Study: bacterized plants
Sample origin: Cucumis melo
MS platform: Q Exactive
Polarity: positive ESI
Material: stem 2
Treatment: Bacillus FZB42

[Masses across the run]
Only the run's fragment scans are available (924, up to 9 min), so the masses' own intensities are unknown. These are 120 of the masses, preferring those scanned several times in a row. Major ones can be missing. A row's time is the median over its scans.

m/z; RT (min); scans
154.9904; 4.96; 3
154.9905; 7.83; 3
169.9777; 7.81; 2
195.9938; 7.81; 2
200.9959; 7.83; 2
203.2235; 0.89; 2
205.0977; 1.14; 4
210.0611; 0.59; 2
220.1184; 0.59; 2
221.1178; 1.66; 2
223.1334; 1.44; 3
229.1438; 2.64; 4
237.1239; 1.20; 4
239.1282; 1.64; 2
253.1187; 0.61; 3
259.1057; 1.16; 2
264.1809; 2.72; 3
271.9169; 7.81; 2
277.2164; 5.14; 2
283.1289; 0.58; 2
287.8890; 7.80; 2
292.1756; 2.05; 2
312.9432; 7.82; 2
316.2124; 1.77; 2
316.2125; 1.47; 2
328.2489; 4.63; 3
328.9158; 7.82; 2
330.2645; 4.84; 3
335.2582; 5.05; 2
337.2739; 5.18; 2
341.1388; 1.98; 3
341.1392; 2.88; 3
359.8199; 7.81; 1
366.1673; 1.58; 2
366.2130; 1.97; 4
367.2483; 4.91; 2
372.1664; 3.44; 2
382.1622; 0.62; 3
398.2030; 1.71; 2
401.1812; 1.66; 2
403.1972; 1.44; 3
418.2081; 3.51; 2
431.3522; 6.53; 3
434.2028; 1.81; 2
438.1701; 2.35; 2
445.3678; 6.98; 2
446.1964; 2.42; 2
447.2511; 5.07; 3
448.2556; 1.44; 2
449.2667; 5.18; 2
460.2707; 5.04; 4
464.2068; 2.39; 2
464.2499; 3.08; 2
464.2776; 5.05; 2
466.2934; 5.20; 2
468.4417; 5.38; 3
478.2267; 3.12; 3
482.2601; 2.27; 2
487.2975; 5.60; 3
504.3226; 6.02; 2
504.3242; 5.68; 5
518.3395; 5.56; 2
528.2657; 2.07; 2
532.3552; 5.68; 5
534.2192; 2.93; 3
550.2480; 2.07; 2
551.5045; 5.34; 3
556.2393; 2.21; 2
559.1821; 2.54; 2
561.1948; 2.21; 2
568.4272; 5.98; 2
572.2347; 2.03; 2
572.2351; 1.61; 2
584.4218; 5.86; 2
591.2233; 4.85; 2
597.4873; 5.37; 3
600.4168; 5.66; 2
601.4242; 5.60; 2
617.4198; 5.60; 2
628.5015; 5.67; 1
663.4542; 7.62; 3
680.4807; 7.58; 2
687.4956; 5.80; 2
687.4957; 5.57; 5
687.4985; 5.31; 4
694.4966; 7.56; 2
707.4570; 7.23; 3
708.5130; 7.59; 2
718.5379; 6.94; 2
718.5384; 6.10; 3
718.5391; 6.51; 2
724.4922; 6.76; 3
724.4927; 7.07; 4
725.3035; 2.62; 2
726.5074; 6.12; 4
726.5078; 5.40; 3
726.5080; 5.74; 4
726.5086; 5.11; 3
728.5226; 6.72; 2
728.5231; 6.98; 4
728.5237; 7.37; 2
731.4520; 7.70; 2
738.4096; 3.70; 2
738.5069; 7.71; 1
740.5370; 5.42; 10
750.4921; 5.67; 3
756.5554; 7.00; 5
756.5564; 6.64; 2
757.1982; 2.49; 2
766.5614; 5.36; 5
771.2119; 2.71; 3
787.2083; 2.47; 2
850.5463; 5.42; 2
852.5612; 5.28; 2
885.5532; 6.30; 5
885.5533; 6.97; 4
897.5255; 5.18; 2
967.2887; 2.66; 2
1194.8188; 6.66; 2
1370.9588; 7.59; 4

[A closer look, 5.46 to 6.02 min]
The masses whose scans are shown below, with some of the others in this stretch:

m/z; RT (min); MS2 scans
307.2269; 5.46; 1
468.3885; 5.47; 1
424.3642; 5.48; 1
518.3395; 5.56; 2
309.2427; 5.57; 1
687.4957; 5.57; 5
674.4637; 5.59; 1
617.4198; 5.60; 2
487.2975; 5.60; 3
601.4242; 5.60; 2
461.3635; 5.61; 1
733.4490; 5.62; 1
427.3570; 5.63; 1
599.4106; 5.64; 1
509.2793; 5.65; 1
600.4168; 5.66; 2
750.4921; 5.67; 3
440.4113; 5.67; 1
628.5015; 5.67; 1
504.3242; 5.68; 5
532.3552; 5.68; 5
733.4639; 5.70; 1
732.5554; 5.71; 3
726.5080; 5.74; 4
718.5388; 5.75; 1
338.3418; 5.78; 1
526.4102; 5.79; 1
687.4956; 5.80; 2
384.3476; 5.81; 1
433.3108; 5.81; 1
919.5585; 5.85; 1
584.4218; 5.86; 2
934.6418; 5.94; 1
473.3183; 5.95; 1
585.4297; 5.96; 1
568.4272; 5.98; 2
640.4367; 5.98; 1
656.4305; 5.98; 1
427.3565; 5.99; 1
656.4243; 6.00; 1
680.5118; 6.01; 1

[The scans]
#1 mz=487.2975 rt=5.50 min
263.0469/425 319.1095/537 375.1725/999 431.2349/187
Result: [M+H]+ of C29H43O4P; best candidate, uncertain: CC(C)(C)c1cc2c(c(C(C)(C)C)c1)OP(=O)(O)Oc1c(cc(C(C)(C)C)cc1C(C)(C)C)C2. Class: Organic phosphoric acids and derivatives.
Ranked candidates for C29H43O4P [M+H]+: CC(C)(C)c1cc2c(c(C(C)(C)C)c1)OP(=O)(O)Oc1c(cc(C(C)(C)C)cc1C(C)(C)C)C2, p=54% | CC(C)(C)c1ccc2c(C(C)(C)C)c1Cc1c(C(C)(C)C)ccc(c1C(C)(C)C)OP(=O)(O)O2, p=4% | COP1(=O)Oc2c(cc(C(C)(C)C)cc2C(C)(C)C)-c2cc(C(C)(C)C)cc(C(C)(C)C)c2O1, p=4% | CC(C)(C)c1cc2c(c(C(C)(C)C)c1)Cc1c(cc(C(C)(C)C)cc1C(C)(C)C)OP(=O)(O)O2, p=4% | other, p=34%
Assigned peaks: 263.0469 C13H12O4P+ | 319.1095 C17H20O4P+ | 375.1725 C21H28O4P+ | 431.2349 C25H36O4P+ (loss of C4H8)

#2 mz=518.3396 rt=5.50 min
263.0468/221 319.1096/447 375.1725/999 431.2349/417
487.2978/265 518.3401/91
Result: Losses from the precursor: CH5N to 487.2978. Ranked ion formulas (unconfirmed): C30H49NO4P+, score 0.33.

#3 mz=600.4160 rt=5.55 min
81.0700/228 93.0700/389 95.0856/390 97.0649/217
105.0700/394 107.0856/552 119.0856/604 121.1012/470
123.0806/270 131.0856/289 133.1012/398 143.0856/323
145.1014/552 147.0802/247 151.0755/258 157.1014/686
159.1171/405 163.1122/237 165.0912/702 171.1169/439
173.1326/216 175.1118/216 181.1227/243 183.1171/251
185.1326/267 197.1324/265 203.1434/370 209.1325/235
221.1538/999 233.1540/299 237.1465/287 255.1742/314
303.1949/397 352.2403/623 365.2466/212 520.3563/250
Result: Tentative composition C40H55O4+. The selected precursor is its M+1 isotope peak.

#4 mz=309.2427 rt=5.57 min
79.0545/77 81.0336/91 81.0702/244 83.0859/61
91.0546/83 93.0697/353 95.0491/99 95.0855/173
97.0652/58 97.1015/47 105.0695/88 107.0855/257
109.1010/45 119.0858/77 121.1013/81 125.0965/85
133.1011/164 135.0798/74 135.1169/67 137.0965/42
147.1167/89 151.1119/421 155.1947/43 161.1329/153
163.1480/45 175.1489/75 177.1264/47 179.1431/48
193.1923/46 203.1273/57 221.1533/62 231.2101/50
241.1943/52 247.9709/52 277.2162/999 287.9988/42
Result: Likely the lipid FA 18:3;O methyl ester (C19H32O3, [M+H]+).
Assigned peaks: 79.0545 C6H7+ | 81.0336 C5H5O+ | 81.0702 C6H9+ | 83.0859 C6H11+ | 91.0546 C7H7+ | 93.0697 C7H9+ | 95.0491 C6H7O+ | 95.0855 C7H11+ | 97.0652 C6H9O+ | 97.1015 C7H13+ | 105.0695 C8H9+ | 107.0855 C8H11+ | 109.1010 C8H13+ | 119.0858 C9H11+ | 121.1013 C9H13+ | 125.0965 C8H13O+ | 133.1011 C10H13+ | 135.0798 C9H11O+ | 135.1169 C10H15+ | 137.0965 C9H13O+ | 147.1167 C11H15+ | 151.1119 C10H15O+ | 161.1329 C12H17+ | 163.1480 C12H19+ | 175.1489 C13H19+ | 179.1431 C12H19O+ | 221.1533 C14H21O2+ (loss of C5H12O) | 231.2101 C17H27+ (loss of C2H6O3) | 277.2162 C18H29O2+ (loss of CH4O)

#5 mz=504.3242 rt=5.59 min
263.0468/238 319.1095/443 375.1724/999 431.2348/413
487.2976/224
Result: Elutes with scan 1, and together they fit one molecule, C29H43O4P, as [M+H]+ there and [M+NH4]+ here. [M+NH4]+ of C29H43O4P; best candidate, uncertain: CC(C)(C)c1cc2c(c(C(C)(C)C)c1)OP(=O)(O)Oc1c(cc(C(C)(C)C)cc1C(C)(C)C)C2.
Ranked candidates for C29H43O4P [M+NH4]+: CC(C)(C)c1cc2c(c(C(C)(C)C)c1)OP(=O)(O)Oc1c(cc(C(C)(C)C)cc1C(C)(C)C)C2, p=63% | other, p=37%
Assigned peaks: 263.0468 C13H12O4P+ | 319.1095 C17H20O4P+ | 375.1724 C21H28O4P+ | 431.2348 C25H36O4P+ (loss of C4H11N) | 487.2976 C29H44O4P+ (loss of NH3)

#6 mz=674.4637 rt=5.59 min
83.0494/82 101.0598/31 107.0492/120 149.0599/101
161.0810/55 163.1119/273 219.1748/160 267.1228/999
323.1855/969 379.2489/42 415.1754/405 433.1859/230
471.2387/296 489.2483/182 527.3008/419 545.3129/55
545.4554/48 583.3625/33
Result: [M+NH4]+ of C39H60O8, probably CC(C)(C)c1cc(CCC(=O)OCC(CO)(CO)COC(=O)CCc2cc(C(C)(C)C)c(O)c(C(C)(C)C)c2)cc(C(C)(C)C)c1O. Class: Benzene and substituted derivatives.
Ranked candidates for C39H60O8 [M+NH4]+: CC(C)(C)c1cc(CCC(=O)OCC(CO)(CO)COC(=O)CCc2cc(C(C)(C)C)c(O)c(C(C)(C)C)c2)cc(C(C)(C)C)c1O, p=77% | other, p=23%
Assigned peaks: 83.0494 C5H7O+ | 107.0492 C7H7O+ hydroxybenzyl | 149.0599 C9H9O2+ | 161.0810 C7H13O4+ | 163.1119 C11H15O+ | 219.1748 C15H23O+ (piece *Cc1cc(C(C)(C)C)c(O)c(C(C)(C)C)c1) | 267.1228 C14H19O5+ | 323.1855 C18H27O5+ | 379.2489 C22H35O5+ | 433.1859 C23H29O8+ | 489.2483 C27H37O8+ | 545.3129 C31H45O8+ | 545.4554 C35H61O4+

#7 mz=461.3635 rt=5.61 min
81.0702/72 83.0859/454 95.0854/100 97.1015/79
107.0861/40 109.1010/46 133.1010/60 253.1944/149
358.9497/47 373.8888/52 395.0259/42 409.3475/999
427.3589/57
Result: Ion formula C29H49O4+; adduct and structure open.

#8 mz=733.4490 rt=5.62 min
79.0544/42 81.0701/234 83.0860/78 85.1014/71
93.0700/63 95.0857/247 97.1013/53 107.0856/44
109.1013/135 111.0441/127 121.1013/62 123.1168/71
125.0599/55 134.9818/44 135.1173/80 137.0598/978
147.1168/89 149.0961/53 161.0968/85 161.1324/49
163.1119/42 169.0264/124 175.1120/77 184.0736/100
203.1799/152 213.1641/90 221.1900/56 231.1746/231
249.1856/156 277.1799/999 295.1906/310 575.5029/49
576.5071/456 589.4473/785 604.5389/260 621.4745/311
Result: By mass alone: 149.0961 C10H13O+, 147.1168 C11H15+, 137.0598 C8H9O2+, 135.1173 C10H15+, 125.0599 C7H9O2+, 123.1168 C9H15+, 121.1013 C9H13+, 111.0441 C6H7O2+, 109.1013 C8H13+, 97.1013 C7H13+, 95.0857 C7H11+, 93.0700 C7H9+, 85.1014 C6H13+, 83.0860 C6H11+, 81.0701 C6H9+.

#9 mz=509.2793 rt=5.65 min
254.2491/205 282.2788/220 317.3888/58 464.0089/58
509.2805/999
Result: Elutes with scan 1, and together they fit one molecule, C29H43O4P, as [M+H]+ there and [M+Na]+ here. The ion is then C29H43NaO4P+.

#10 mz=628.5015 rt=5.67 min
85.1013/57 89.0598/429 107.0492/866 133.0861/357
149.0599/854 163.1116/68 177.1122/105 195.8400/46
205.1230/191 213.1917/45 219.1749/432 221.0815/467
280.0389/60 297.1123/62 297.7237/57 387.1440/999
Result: Ion formula C32H70NO10+; adduct and structure open. Class: Organooxygen compounds. A better scan would help confirm this.
Assigned peaks: 85.1013 C6H13+ | 89.0598 C4H9O2+ | 107.0492 C7H7O+ | 133.0861 C6H13O3+ | 149.0599 C9H9O2+ | 163.1116 C11H15O+ | 177.1122 C8H17O4+ | 205.1230 C13H17O2+ | 219.1749 C15H23O+ | 221.0815 C12H13O4+

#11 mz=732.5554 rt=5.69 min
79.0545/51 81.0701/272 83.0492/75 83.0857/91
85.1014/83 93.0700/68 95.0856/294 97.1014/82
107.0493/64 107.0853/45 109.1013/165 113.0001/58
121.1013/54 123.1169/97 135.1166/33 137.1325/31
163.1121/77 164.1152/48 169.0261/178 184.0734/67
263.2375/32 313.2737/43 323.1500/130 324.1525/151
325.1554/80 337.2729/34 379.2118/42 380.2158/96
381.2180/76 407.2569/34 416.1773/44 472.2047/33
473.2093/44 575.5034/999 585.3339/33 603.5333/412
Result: Likely formula C40H75O8P ([M+NH4]+, ion C40H79NO8P+). Class: Glycerophospholipids.
Assigned peaks: 79.0545 C6H7+ | 81.0701 C6H9+ | 83.0492 C5H7O+ | 83.0857 C6H11+ | 85.1014 C6H13+ | 93.0700 C7H9+ | 95.0856 C7H11+ | 97.1014 C7H13+ | 107.0493 C7H7O+ | 107.0853 C8H11+ | 109.1013 C8H13+ | 113.0001 CH6O4P+ | 121.1013 C9H13+ | 123.1169 C9H15+ | 163.1121 C11H15O+ | 169.0261 C4H10O5P+ | 184.0734 C5H15NO4P+ | 313.2737 C19H37O3+ | 575.5034 C37H67O4+ | 603.5333 C39H71O4+

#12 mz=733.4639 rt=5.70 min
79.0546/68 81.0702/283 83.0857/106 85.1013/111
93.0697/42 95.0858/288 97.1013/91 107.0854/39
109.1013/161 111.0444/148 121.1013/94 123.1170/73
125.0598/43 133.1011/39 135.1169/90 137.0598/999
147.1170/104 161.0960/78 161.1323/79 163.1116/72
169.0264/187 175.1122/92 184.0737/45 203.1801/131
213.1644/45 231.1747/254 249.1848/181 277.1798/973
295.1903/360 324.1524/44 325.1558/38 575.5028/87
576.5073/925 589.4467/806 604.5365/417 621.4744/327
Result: By mass alone: 163.1116 C11H15O+, 161.1323 C12H17+, 147.1170 C11H15+, 135.1169 C10H15+, 123.1170 C9H15+, 121.1013 C9H13+, 111.0444 C6H7O2+, 109.1013 C8H13+, 97.1013 C7H13+, 95.0858 C7H11+, 85.1013 C6H13+, 83.0857 C6H11+, 81.0702 C6H9+, 79.0546 C6H7+.

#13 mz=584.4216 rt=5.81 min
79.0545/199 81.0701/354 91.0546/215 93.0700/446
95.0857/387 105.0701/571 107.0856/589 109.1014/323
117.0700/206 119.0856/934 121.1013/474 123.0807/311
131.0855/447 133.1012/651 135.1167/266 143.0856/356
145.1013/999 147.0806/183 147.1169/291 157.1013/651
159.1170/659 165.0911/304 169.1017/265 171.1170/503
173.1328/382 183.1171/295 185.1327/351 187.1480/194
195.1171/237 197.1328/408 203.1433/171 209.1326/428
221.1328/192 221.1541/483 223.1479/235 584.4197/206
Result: By mass alone: 173.1328 C13H17+, 171.1170 C13H15+, 169.1017 C13H13+, 159.1170 C12H15+, 157.1013 C12H13+, 147.1169 C11H15+, 145.1013 C11H13+, 143.0856 C11H11+, 135.1167 C10H15+, 133.1012 C10H13+, 131.0855 C10H11+, 123.0807 C8H11O+, 121.1013 C9H13+, 119.0856 C9H11+, 117.0700 C9H9+, 109.1014 C8H13+, 107.0856 C8H11+, 105.0701 C8H9+, 95.0857 C7H11+, 93.0700 C7H9+, 91.0546 C7H7+, 81.0701 C6H9+, 79.0545 C6H7+. Possible markers: 91.0546 (benzyl or tropylium). Ranked ion formulas (unconfirmed): C38H54N3O2+, score 0.40.

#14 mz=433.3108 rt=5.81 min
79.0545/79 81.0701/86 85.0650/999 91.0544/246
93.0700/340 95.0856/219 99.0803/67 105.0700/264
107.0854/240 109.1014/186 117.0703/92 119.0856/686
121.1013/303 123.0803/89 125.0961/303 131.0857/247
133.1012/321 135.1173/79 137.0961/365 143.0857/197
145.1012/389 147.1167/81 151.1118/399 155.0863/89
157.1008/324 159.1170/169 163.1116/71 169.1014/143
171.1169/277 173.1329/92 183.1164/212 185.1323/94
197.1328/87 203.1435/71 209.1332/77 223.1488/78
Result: Tentative composition C30H41O2+. Class: Prenol lipids.
Ranked candidates for C30H42O3 [M+H-H2O]+: CC(C=CC=C(C)C=CC1=C(C)CC(O)CC1(C)C)=CC=CC=C(C)C=CC(=O)C(C)(C)O, p=6% | CC(C=CC=C(C)C=CC12OC1(C)CC(O)CC2(C)C)=CC=CC=C(C)C=CC=C(C)CO (in silico), p=5% | other, p=89%
Assigned peaks: 79.0545 C6H7+ | 81.0701 C6H9+ | 85.0650 C5H9O+ | 91.0544 C7H7+ | 93.0700 C7H9+ | 95.0856 C7H11+ | 99.0803 C6H11O+ | 105.0700 C8H9+ | 107.0854 C8H11+ | 109.1014 C8H13+ | 117.0703 C9H9+ | 119.0856 C9H11+ | 121.1013 C9H13+ | 123.0803 C8H11O+ | 125.0961 C8H13O+ | 131.0857 C10H11+ | 133.1012 C10H13+ | 135.1173 C10H15+ | 137.0961 C9H13O+ | 143.0857 C11H11+ | 145.1012 C11H13+ | 147.1167 C11H15+ | 151.1118 C10H15O+ | 155.0863 C12H11+ | 157.1008 C12H13+ | 159.1170 C12H15+ | 163.1116 C11H15O+ | 169.1014 C13H13+ | 171.1169 C13H15+ | 173.1329 C13H17+ | 183.1164 C14H15+ | 185.1323 C14H17+ | 197.1328 C15H17+ | 203.1435 C14H19O+ | 209.1332 C16H17+ | 223.1488 C17H19+

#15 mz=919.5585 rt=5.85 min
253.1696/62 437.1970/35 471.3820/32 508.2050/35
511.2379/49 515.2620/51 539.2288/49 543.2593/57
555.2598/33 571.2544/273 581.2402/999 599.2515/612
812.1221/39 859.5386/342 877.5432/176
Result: Tentative composition C55H75N4O8+.
Assigned peaks: 253.1696 C17H21N2+ | 511.2379 C35H31N2O2+ | 539.2288 C31H31N4O5+ | 543.2593 C31H35N4O5+ | 571.2544 C32H35N4O6+ | 581.2402 C33H33N4O6+ | 599.2515 C33H35N4O7+ | 859.5386 C53H71N4O6+ (loss of C2H4O2)

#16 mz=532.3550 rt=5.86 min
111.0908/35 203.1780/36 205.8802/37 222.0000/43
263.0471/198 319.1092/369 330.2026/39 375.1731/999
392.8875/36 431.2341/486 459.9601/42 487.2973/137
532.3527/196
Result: Losses from the precursor: C2H7N to 487.2973. Ranked ion formulas (unconfirmed): C31H51NO4P+, score 0.20.

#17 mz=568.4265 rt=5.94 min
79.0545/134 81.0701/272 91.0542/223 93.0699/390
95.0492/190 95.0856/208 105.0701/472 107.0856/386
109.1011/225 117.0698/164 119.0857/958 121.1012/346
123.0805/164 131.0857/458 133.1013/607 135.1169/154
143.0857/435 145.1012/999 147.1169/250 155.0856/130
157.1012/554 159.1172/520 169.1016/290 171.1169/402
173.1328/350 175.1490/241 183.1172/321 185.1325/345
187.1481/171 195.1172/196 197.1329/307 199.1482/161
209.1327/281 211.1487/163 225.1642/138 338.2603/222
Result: By mass alone: 173.1328 C13H17+, 171.1169 C13H15+, 169.1016 C13H13+, 159.1172 C12H15+, 157.1012 C12H13+, 155.0856 C12H11+, 147.1169 C11H15+, 145.1012 C11H13+, 143.0857 C11H11+, 135.1169 C10H15+, 133.1013 C10H13+, 131.0857 C10H11+, 123.0805 C8H11O+, 121.1012 C9H13+, 119.0857 C9H11+, 117.0698 C9H9+, 109.1011 C8H13+, 107.0856 C8H11+, 105.0701 C8H9+, 95.0856 C7H11+, 95.0492 C6H7O+, 93.0699 C7H9+, 91.0542 C7H7+, 81.0701 C6H9+, 79.0545 C6H7+. Possible markers: 91.0542 (benzyl or tropylium). Ranked ion formulas (unconfirmed): C38H54N3O+, score 0.39.

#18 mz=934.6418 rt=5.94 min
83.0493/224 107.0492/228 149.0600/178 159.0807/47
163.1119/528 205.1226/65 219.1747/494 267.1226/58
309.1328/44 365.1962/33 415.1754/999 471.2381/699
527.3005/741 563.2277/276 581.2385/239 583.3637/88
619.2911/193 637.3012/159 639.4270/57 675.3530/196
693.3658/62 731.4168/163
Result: [M+NH4]+ of C56H84O10, probably CC(C)(C)c1cc(CCC(=O)OCC(CO)(COC(=O)CCc2cc(C(C)(C)C)c(O)c(C(C)(C)C)c2)COC(=O)CCc2cc(C(C)(C)C)c(O)c(C(C)(C)C)c2)cc(C(C)(C)C)c1O.
Ranked candidates for C56H84O10 [M+NH4]+: CC(C)(C)c1cc(CCC(=O)OCC(CO)(COC(=O)CCc2cc(C(C)(C)C)c(O)c(C(C)(C)C)c2)COC(=O)CCc2cc(C(C)(C)C)c(O)c(C(C)(C)C)c2)cc(C(C)(C)C)c1O, p=75% | other, p=25%
Assigned peaks: 83.0493 C5H7O+ | 107.0492 C7H7O+ hydroxybenzyl | 149.0600 C9H9O2+ | 159.0807 C11H11O+ | 163.1119 C11H15O+ | 205.1226 C13H17O2+ | 219.1747 C15H23O+ (piece *Cc1cc(C(C)(C)C)c(O)c(C(C)(C)C)c1) | 267.1226 C14H19O5+ | 309.1328 C16H21O6+ | 415.1754 C23H27O7+ | 471.2381 C27H35O7+ | 527.3005 C31H43O7+ | 581.2385 C32H37O10+ | 583.3637 C35H51O7+ | 637.3012 C36H45O10+ | 639.4270 C39H59O7+ | 693.3658 C40H53O10+

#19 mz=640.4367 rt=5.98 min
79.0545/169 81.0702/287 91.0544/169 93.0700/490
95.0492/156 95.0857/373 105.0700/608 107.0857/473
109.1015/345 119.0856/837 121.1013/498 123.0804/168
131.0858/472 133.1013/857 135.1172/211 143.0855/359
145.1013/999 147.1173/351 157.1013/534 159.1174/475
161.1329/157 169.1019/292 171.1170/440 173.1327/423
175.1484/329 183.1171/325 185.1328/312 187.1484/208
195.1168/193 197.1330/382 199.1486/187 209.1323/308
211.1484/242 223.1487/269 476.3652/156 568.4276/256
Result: Tentative composition C42H58NO4+.
Assigned peaks: 79.0545 C6H7+ | 81.0702 C6H9+ | 91.0544 C7H7+ | 93.0700 C7H9+ | 95.0492 C6H7O+ | 95.0857 C7H11+ | 105.0700 C8H9+ | 107.0857 C8H11+ | 109.1015 C8H13+ | 119.0856 C9H11+ | 121.1013 C9H13+ | 123.0804 C8H11O+ | 131.0858 C10H11+ | 133.1013 C10H13+ | 135.1172 C10H15+ | 143.0855 C11H11+ | 145.1013 C11H13+ | 147.1173 C11H15+ | 157.1013 C12H13+ | 159.1174 C12H15+ | 161.1329 C12H17+ | 169.1019 C13H13+ | 171.1170 C13H15+ | 173.1327 C13H17+ | 175.1484 C13H19+ | 183.1171 C14H15+ | 185.1328 C14H17+ | 187.1484 C14H19+ | 195.1168 C15H15+ | 197.1330 C15H17+ | 199.1486 C15H19+ | 209.1323 C16H17+ | 211.1484 C16H19+ | 223.1487 C17H19+ | 476.3652 C33H48O2+• | 568.4276 C40H56O2+•

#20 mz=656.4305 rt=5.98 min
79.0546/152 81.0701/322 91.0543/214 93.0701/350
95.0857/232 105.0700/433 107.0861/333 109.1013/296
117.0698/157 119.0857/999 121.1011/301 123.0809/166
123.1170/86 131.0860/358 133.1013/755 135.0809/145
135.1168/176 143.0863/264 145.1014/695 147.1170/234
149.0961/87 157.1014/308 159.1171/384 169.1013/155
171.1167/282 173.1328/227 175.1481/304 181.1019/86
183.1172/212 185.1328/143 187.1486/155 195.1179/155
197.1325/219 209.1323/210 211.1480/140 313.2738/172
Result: By mass alone: 173.1328 C13H17+, 171.1167 C13H15+, 169.1013 C13H13+, 159.1171 C12H15+, 157.1014 C12H13+, 149.0961 C10H13O+, 147.1170 C11H15+, 145.1014 C11H13+, 135.1168 C10H15+, 135.0809 C9H11O+, 133.1013 C10H13+, 131.0860 C10H11+, 123.1170 C9H15+, 123.0809 C8H11O+, 121.1011 C9H13+, 119.0857 C9H11+, 117.0698 C9H9+, 109.1013 C8H13+, 107.0861 C8H11+, 105.0700 C8H9+, 95.0857 C7H11+, 93.0701 C7H9+, 91.0543 C7H7+, 81.0701 C6H9+, 79.0546 C6H7+. Possible markers: 91.0543 (benzyl or tropylium). Ranked ion formulas (unconfirmed): C35H63NO8P+, score 0.17.

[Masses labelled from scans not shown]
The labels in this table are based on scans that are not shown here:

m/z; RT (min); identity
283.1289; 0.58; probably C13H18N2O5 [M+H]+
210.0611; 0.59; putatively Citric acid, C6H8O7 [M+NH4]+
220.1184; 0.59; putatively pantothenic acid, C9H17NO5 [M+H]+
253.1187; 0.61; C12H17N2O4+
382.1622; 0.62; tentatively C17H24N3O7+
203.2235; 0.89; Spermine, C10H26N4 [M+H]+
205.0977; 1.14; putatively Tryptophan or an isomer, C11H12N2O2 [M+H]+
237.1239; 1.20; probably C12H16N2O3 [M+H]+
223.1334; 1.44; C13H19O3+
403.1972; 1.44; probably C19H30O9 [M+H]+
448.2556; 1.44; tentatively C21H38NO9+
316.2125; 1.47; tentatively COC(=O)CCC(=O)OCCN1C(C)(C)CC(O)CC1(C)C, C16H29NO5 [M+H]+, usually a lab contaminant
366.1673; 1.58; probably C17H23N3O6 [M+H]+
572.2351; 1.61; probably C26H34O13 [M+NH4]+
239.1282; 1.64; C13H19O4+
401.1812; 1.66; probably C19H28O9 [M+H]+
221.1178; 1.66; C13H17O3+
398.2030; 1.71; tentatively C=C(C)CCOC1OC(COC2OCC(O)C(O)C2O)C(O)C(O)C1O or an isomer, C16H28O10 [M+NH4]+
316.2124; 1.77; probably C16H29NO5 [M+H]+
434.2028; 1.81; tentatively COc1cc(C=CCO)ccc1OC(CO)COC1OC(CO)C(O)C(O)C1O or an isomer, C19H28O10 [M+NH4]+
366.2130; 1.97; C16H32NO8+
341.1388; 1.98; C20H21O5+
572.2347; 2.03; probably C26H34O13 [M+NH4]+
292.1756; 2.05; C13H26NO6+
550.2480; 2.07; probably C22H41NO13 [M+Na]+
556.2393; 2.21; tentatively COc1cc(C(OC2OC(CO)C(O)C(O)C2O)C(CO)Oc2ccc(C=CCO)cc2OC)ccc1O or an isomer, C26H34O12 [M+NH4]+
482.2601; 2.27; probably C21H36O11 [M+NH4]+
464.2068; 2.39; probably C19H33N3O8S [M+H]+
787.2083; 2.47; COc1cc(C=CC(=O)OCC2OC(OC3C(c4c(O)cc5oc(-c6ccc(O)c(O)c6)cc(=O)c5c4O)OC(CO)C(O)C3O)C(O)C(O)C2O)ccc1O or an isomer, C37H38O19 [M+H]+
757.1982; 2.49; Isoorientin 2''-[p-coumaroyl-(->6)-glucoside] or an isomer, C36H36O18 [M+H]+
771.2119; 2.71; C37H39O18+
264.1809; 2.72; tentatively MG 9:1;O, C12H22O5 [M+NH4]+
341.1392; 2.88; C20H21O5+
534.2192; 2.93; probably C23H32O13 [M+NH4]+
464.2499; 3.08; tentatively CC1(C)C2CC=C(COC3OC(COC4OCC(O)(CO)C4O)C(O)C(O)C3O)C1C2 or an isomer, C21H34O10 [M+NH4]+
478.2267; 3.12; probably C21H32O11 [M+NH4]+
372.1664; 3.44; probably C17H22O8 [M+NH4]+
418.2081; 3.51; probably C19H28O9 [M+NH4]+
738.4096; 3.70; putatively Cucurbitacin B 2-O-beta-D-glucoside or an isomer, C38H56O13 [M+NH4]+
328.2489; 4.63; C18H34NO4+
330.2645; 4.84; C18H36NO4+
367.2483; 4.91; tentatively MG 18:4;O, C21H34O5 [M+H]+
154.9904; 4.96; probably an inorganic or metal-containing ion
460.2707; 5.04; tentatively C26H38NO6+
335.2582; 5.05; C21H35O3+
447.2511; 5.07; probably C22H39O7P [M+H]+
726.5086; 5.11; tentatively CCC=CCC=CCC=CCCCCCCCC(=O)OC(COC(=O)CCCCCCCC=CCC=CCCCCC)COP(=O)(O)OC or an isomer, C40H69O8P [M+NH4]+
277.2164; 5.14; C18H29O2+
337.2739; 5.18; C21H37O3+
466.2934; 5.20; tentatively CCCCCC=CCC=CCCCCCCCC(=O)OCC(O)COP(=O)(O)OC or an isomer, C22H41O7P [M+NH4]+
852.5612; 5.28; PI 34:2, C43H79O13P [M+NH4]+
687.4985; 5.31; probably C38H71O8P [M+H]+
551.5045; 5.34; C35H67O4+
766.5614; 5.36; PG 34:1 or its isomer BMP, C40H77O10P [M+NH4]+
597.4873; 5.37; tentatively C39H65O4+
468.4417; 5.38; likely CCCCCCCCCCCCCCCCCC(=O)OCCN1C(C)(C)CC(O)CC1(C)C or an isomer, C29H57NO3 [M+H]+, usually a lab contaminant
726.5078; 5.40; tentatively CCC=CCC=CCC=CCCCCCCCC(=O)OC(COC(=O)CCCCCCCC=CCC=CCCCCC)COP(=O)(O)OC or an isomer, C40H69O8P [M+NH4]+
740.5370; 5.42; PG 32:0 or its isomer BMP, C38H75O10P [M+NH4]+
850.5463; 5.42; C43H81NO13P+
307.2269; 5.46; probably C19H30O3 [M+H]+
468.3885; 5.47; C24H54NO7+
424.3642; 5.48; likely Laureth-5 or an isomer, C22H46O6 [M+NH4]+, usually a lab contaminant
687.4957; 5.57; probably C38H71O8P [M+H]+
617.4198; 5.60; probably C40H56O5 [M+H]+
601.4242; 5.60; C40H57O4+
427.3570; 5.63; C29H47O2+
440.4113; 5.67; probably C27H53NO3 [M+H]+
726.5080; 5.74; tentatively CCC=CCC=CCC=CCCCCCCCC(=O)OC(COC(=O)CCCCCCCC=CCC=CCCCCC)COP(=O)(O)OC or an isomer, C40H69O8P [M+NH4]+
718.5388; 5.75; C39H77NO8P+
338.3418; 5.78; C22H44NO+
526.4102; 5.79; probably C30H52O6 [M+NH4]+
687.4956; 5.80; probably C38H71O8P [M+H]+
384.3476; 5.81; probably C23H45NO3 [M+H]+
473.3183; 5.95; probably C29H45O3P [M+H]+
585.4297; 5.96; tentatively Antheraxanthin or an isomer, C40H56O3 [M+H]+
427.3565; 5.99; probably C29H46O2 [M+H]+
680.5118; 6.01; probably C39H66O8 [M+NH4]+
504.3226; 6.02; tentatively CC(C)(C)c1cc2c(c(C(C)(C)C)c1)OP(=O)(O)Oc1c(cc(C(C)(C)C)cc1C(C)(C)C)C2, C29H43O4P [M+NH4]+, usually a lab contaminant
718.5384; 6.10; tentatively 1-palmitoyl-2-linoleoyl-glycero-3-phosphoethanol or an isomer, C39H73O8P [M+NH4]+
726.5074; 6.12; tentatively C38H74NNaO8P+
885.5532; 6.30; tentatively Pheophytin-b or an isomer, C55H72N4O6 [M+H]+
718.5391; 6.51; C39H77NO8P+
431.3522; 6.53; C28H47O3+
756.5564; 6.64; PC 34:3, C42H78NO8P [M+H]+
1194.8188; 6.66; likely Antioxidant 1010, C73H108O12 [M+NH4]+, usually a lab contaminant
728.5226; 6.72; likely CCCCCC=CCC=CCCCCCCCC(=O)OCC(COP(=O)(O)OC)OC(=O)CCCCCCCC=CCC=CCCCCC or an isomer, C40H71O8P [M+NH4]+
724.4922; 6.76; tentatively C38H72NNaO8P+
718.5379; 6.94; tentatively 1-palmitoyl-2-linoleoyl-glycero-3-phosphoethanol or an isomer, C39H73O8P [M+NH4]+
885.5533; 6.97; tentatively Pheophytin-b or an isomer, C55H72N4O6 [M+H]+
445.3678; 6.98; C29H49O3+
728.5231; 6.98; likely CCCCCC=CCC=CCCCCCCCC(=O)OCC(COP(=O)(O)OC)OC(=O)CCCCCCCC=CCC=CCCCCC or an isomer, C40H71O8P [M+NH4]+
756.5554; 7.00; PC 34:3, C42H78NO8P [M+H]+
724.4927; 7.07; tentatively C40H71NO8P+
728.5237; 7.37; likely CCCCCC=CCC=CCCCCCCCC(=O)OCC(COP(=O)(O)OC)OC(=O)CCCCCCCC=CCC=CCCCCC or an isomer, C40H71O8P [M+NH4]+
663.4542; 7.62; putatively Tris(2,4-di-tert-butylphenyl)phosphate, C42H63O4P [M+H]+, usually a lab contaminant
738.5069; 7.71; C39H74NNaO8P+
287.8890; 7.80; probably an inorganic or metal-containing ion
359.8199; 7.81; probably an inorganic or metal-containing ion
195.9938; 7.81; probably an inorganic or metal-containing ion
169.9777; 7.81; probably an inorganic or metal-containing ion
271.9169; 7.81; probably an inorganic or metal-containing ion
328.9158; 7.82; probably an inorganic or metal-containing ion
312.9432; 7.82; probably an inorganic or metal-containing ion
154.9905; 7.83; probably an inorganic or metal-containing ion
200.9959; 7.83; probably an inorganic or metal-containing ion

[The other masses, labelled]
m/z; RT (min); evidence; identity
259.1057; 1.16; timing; probably [M+Na]+ of the molecule that gives 237.1239 (C12H16N2O3)
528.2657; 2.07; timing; probably [M+H]+ of the molecule that gives 550.2480 (C22H41NO13)
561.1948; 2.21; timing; probably [M+Na]+ of the molecule that gives 556.2393 (C26H34O12)
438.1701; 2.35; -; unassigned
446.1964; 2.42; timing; probably [M+H-H2O]+ of the molecule that gives 464.2068 (C19H33N3O8S)
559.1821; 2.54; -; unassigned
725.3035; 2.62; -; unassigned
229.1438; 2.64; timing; probably [M+H-H2O]+ of the molecule that gives 264.1809 (tentatively MG 9:1;O)
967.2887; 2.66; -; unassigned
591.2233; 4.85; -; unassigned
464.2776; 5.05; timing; probably [M+NH4]+ of the molecule that gives 447.2511 (C22H39O7P)
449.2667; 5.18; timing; probably [M+H]+ of the molecule that gives 466.2934 (tentatively CCCCCC=CCC=CCCCCCCCC(=O)OCC(O)COP(=O)(O)OC or an isomer)
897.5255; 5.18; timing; probably [2M+H]+ of the molecule that gives 466.2934 (tentatively CCCCCC=CCC=CCCCCCCCC(=O)OCC(O)COP(=O)(O)OC or an isomer)
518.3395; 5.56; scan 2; unassigned
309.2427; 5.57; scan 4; likely FA 18:3;O methyl ester, C19H32O3 [M+H]+
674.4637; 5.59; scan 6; likely CC(C)(C)c1cc(CCC(=O)OCC(CO)(CO)COC(=O)CCc2cc(C(C)(C)C)c(O)c(C(C)(C)C)c2)cc(C(C)(C)C)c1O, C39H60O8 [M+NH4]+, usually a lab contaminant
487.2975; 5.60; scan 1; tentatively CC(C)(C)c1cc2c(c(C(C)(C)C)c1)OP(=O)(O)Oc1c(cc(C(C)(C)C)cc1C(C)(C)C)C2, C29H43O4P [M+H]+, usually a lab contaminant
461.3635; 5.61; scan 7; probably C29H49O4+
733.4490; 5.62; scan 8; unassigned
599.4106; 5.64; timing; probably [M+H-H2O]+ of the molecule that gives 617.4198 (C40H56O5)
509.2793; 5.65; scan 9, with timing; probably [M+Na]+ of the molecule that gives 487.2975 (C29H43O4P), usually a lab contaminant
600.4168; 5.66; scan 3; perhaps an isotope peak of C40H55O4+
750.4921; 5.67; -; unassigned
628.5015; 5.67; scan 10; probably C32H70NO10+
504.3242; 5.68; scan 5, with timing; probably [M+NH4]+ of the molecule that gives 487.2975 (C29H43O4P), usually a lab contaminant
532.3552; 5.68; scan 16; unassigned
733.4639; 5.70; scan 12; unassigned
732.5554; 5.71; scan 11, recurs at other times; probably C40H75O8P [M+NH4]+ (perhaps background, or a peak's tail)
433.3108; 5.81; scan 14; tentatively C30H41O2+
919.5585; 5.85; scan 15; tentatively C55H75N4O8+
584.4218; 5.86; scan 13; unassigned
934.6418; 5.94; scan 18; likely CC(C)(C)c1cc(CCC(=O)OCC(CO)(COC(=O)CCc2cc(C(C)(C)C)c(O)c(C(C)(C)C)c2)COC(=O)CCc2cc(C(C)(C)C)c(O)c(C(C)(C)C)c2)cc(C(C)(C)C)c1O, C56H84O10 [M+NH4]+, usually a lab contaminant
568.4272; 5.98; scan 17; unassigned
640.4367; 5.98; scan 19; tentatively C42H58NO4+
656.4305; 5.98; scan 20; unassigned
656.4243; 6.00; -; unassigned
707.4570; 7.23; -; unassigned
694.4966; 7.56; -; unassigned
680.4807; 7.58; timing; probably [M+NH4]+ of the molecule that gives 663.4542 (putatively Tris(2,4-di-tert-butylphenyl)phosphate), usually a lab contaminant
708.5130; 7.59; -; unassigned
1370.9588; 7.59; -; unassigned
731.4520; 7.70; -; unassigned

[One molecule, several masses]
- At 1.20 min, 2 masses probably come from one molecule, C12H16N2O3: 237.1239 [M+H]+ and 259.1057 [M+Na]+.
- At 2.07 min, 2 masses probably come from one molecule, C22H41NO13: 550.2480 [M+Na]+ and 528.2657 [M+H]+.
- At 2.21 min, 2 masses probably come from one molecule, tentatively COc1cc(C(OC2OC(CO)C(O)C(O)C2O)C(CO)Oc2ccc(C=CCO)cc2OC)ccc1O or an isomer (C26H34O12): 556.2393 [M+NH4]+ and 561.1948 [M+Na]+.
- At 2.39 min, 2 masses probably come from one molecule, C19H33N3O8S: 464.2068 [M+H]+ and 446.1964 [M+H-H2O]+.
- At 2.72 min, 2 masses probably come from one molecule, tentatively MG 9:1;O (C12H22O5): 264.1809 [M+NH4]+ and 229.1438 [M+H-H2O]+.
- At 5.07 min, 2 masses probably come from one molecule, C22H39O7P: 447.2511 [M+H]+ and 464.2776 [M+NH4]+.
- At 5.20 min, 3 masses probably come from one molecule, tentatively CCCCCC=CCC=CCCCCCCCC(=O)OCC(O)COP(=O)(O)OC or an isomer (C22H41O7P): 466.2934 [M+NH4]+, 449.2667 [M+H]+ and 897.5255 [2M+H]+.
- At 5.60 min, 2 masses probably come from one molecule, C40H56O5: 617.4198 [M+H]+ and 599.4106 [M+H-H2O]+.
- At 5.60 min, 3 masses probably come from one molecule, tentatively CC(C)(C)c1cc2c(c(C(C)(C)C)c1)OP(=O)(O)Oc1c(cc(C(C)(C)C)cc1C(C)(C)C)C2 (C29H43O4P), usually a lab contaminant: 487.2975 [M+H]+, 509.2793 [M+Na]+ and 504.3242 [M+NH4]+.
- At 7.62 min, 2 masses probably come from one molecule, putatively Tris(2,4-di-tert-butylphenyl)phosphate (C42H63O4P), usually a lab contaminant: 663.4542 [M+H]+ and 680.4807 [M+NH4]+.